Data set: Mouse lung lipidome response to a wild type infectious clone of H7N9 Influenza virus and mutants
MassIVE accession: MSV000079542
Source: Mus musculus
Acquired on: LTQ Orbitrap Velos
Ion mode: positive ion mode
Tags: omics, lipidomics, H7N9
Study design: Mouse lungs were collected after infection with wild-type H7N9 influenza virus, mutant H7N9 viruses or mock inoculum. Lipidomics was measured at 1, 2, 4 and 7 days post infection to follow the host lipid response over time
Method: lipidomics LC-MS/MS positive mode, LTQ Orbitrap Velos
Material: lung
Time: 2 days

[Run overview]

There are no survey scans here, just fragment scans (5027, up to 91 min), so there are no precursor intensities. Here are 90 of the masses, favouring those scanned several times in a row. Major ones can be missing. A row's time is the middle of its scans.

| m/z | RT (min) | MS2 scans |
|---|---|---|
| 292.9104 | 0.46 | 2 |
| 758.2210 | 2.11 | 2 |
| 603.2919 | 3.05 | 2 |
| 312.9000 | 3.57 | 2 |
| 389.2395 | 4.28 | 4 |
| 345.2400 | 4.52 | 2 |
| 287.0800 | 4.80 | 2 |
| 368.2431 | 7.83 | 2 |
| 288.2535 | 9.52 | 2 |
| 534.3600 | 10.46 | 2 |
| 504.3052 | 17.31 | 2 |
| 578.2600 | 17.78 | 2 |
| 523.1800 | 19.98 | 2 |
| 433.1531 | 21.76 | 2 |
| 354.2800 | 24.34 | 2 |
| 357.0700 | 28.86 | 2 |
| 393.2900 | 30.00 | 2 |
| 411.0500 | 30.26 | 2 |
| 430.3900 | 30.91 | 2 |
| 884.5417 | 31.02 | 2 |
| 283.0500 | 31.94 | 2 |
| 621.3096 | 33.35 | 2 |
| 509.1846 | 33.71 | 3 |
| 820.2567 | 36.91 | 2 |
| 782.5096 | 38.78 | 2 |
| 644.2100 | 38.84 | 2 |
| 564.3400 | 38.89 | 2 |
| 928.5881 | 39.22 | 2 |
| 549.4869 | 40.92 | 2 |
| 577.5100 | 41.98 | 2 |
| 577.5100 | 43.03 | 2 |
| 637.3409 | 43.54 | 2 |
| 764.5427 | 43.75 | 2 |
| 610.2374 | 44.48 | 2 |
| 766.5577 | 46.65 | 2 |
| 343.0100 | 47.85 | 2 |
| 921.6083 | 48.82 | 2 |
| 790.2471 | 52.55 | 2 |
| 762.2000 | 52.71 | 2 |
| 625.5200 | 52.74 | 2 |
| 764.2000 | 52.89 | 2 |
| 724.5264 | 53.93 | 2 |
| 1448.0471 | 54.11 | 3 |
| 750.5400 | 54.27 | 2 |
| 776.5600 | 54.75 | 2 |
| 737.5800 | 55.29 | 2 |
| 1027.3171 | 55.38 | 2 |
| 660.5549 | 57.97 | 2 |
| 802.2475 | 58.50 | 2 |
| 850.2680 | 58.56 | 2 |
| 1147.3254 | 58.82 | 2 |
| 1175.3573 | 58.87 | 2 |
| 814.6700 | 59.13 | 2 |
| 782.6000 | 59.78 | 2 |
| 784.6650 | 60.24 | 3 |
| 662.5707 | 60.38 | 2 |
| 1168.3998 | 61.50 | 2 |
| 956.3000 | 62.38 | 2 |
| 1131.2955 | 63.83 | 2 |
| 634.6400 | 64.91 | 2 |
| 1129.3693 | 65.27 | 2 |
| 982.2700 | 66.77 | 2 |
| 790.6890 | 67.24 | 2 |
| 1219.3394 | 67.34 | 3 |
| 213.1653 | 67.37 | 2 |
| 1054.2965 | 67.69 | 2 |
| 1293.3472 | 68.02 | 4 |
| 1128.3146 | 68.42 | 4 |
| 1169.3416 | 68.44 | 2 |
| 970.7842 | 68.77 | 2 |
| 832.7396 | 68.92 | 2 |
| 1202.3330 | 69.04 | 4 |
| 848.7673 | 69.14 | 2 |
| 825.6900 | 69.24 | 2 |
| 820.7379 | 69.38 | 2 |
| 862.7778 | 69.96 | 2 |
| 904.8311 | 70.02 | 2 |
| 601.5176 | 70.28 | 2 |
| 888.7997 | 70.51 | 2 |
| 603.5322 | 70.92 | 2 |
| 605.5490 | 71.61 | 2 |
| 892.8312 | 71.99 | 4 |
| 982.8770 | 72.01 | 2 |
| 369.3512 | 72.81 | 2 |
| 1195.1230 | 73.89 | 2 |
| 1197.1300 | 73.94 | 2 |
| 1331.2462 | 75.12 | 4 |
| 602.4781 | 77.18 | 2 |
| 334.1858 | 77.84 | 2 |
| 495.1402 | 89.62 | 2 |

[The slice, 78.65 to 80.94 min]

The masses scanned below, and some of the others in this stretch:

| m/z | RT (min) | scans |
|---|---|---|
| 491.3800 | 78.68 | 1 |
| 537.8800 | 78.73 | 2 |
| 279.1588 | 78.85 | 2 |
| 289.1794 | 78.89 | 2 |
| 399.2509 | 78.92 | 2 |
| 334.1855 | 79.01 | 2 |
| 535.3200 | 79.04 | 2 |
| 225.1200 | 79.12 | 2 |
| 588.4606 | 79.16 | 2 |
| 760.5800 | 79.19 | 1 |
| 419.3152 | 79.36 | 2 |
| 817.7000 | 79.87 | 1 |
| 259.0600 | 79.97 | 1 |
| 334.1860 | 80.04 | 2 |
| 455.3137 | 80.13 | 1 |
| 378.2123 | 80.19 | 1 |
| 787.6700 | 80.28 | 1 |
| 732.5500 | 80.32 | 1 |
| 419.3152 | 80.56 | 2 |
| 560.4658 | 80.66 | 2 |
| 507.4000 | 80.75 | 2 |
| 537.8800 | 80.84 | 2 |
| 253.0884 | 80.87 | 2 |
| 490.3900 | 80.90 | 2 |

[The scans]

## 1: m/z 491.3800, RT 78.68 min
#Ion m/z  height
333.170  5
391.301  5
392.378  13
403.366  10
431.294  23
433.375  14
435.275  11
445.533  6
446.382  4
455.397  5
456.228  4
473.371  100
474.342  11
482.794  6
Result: Neutral losses: H2O to 473.371. Tentative formulas, best first: C27H52N2NaO4+, score 0.09.

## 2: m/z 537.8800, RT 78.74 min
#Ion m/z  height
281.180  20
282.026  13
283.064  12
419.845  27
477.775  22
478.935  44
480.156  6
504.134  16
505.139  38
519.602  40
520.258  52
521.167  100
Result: Likely inorganic or metal-containing ion. This scan alone may not settle the call.

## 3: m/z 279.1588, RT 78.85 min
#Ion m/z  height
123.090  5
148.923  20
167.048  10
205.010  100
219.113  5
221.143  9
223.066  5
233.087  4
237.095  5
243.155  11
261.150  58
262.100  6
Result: Ion formula probably C16H23O4+. Some main peaks are unassigned, so the spectrum may be mixed.

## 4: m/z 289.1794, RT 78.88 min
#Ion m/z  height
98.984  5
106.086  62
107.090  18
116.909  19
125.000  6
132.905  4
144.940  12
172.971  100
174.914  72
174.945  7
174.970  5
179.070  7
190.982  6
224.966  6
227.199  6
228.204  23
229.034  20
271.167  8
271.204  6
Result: Ion formula probably C18H25O3+. This scan alone may not settle the call. Some main peaks are unassigned, so the spectrum may be mixed.

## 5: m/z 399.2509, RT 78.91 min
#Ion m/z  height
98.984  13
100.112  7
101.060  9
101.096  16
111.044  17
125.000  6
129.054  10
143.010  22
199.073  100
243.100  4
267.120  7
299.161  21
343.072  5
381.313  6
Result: Likely Tri(butoxyethyl)phosphate, CCCCOCCOP(=O)(OCCOCCCC)OCCOCCCC or a close isomer (C18H39O7P, [M+H]+). Class: Organic phosphoric acids and derivatives.
Chance of each structure for C18H39O7P [M+H]+: Tri(butoxyethyl)phosphate, CCCCOCCOP(=O)(OCCOCCCC)OCCOCCCC 0.44; none of these 0.56
Peak formulas, by exact mass: 299.161 C12H28O6P+ (C6H12O lost); 199.073 C6H16O5P+; 143.010 C2H8O5P+; 129.054 C6H9O3+; 125.000 C2H6O4P+; 111.044 C6H7O2+; 101.096 C6H13O+; 101.060 C5H9O2+; 98.984 H4O4P+

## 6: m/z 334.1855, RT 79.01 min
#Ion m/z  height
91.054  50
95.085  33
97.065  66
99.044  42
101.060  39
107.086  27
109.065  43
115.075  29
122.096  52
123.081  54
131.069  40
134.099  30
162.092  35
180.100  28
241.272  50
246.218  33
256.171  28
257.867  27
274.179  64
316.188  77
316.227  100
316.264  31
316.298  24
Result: Fragments with one fitting formula: 123.081 C8H11O+, 122.096 C8H12N+, 109.065 C7H9O+, 101.060 C5H9O2+, 99.044 C5H7O2+, 97.065 C6H9O+, 95.085 C7H11+, 91.054 C7H7+. Possible markers: 91.054 (benzyl or tropylium).

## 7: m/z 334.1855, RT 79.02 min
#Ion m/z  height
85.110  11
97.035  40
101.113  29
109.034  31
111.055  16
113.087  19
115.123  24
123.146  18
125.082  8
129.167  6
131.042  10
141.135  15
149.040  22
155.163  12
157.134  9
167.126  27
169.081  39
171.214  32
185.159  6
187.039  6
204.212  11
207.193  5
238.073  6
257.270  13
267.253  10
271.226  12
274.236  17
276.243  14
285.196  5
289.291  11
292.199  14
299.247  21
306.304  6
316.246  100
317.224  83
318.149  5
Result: Fragments with one fitting formula: 157.134 C8H17N2O+, 125.082 C5H9N4+, 115.123 C6H15N2+, 111.055 C5H7N2O+.

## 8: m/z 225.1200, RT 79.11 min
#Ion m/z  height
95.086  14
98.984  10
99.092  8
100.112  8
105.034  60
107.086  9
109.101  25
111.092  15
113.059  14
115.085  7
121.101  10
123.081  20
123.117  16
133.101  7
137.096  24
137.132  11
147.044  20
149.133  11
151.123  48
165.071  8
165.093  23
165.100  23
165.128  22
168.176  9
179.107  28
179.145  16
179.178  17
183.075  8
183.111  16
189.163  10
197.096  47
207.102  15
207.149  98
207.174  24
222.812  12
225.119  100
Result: Neutral losses: C2H4O2 to 165.100. Fragments with one fitting formula: 165.128 C11H17O+, 149.133 C11H17+, 111.092 C6H11N2+, 100.112 C6H14N+, 99.092 C5H11N2+, 95.086 C7H11+.

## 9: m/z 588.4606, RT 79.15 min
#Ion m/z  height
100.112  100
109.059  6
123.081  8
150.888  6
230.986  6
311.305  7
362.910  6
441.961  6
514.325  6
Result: Fragments with one fitting formula: 123.081 C8H11O+, 100.112 C6H14N+.

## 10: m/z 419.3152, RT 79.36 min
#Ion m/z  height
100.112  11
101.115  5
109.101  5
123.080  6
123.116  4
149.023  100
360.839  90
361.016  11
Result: Tentatively Diisononyl phthalate, CC(C)CCCCCCOC(=O)c1ccccc1C(=O)OCCCCCCC(C)C or a related isomer (C26H42O4, [M+H]+).

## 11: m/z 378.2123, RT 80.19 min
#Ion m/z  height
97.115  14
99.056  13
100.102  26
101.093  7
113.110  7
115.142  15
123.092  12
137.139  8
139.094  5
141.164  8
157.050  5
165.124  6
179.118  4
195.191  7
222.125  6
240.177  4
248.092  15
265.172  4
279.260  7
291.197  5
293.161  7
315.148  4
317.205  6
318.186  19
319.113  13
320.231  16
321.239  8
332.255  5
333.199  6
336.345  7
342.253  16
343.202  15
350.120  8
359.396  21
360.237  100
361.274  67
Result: Fragments with one fitting formula: 141.164 C10H21+, 123.092 C7H11N2+, 99.056 C4H7N2O+.

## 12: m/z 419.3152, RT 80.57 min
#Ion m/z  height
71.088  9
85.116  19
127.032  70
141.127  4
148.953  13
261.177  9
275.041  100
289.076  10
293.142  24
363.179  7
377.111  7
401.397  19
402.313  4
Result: Ion formula probably C26H43O4+. This scan alone may not settle the call. Some main peaks are unassigned, so the spectrum may be mixed.

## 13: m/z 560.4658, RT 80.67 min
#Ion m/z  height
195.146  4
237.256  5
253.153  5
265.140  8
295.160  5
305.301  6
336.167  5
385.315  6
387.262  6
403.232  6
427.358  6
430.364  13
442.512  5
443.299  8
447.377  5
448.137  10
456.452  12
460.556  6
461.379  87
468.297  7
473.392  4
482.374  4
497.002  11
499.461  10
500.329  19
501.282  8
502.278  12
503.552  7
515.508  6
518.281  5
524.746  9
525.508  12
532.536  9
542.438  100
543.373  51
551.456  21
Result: Ion formula probably C35H62NO4+. This scan alone may not settle the call.

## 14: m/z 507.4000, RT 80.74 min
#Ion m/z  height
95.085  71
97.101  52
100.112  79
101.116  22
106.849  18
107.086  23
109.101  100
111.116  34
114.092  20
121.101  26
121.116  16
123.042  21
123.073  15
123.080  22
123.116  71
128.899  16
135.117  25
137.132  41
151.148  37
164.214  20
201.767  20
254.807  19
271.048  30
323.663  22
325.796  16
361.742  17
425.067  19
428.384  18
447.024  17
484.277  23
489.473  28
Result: Fragments with one fitting formula: 151.148 C11H19+, 137.132 C10H17+, 135.117 C10H15+, 123.116 C9H15+, 123.080 C8H11O+, 121.101 C9H13+, 114.092 C6H12NO+, 111.116 C8H15+, 109.101 C8H13+, 100.112 C6H14N+, 97.101 C7H13+, 95.085 C7H11+. Tentative formulas, best first: C26H55N2O7+, score 0.33.

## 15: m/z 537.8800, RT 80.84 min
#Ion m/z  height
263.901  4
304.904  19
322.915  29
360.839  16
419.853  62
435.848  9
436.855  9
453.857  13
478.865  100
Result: Likely inorganic or metal-containing ion.

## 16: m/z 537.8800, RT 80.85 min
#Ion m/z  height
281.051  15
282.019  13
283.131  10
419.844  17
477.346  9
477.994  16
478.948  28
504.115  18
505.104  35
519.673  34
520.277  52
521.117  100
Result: Likely inorganic or metal-containing ion. This scan alone may not settle the call.

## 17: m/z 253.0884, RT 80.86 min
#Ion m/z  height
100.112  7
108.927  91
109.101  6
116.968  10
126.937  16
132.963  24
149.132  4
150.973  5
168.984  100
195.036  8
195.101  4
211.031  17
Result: Fragments with one fitting formula: 109.101 C8H13+.

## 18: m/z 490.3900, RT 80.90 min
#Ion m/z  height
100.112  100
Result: Fragments with one fitting formula: 100.112 C6H14N+. Tentative formulas, best first: C30H52NO4+, score 0.24.

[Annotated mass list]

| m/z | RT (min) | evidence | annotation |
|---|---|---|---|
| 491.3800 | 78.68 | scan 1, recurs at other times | no label (perhaps background, or a peak's tail) |
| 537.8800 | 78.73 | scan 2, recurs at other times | probably an inorganic or metal-containing ion (perhaps background, or a peak's tail) |
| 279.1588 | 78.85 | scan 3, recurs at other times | tentatively C16H23O4+ (the spectrum may be mixed) (perhaps background, or a peak's tail) |
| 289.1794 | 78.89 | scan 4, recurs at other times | tentatively C18H25O3+ (the spectrum may be mixed) (perhaps background, or a peak's tail) |
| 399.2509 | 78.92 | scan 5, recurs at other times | likely Tri(butoxyethyl)phosphate or an isomer, C18H39O7P [M+H]+, usually a lab contaminant (perhaps background, or a peak's tail) |
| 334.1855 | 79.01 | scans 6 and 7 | no label |
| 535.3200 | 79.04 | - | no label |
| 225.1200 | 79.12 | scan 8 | no label |
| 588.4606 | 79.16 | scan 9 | no label |
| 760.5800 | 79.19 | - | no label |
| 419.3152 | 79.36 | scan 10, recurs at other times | tentatively Diisononyl phthalate or an isomer, C26H42O4 [M+H]+, usually a lab contaminant (perhaps background, or a peak's tail) |
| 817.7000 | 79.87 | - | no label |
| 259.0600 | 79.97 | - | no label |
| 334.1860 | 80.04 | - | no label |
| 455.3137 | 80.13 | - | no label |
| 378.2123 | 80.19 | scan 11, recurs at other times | no label (perhaps background, or a peak's tail) |
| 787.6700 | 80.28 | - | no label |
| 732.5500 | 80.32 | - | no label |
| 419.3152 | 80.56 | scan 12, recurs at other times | tentatively C26H43O4+ (the spectrum may be mixed) (perhaps background, or a peak's tail) |
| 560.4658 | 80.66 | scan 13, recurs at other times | tentatively C35H62NO4+ (perhaps background, or a peak's tail) |
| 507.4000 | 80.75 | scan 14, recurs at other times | no label (perhaps background, or a peak's tail) |
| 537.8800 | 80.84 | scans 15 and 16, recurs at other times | probably an inorganic or metal-containing ion (perhaps background, or a peak's tail) |
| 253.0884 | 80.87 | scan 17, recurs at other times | no label (perhaps background, or a peak's tail) |
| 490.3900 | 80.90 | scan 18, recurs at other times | no label (perhaps background, or a peak's tail) |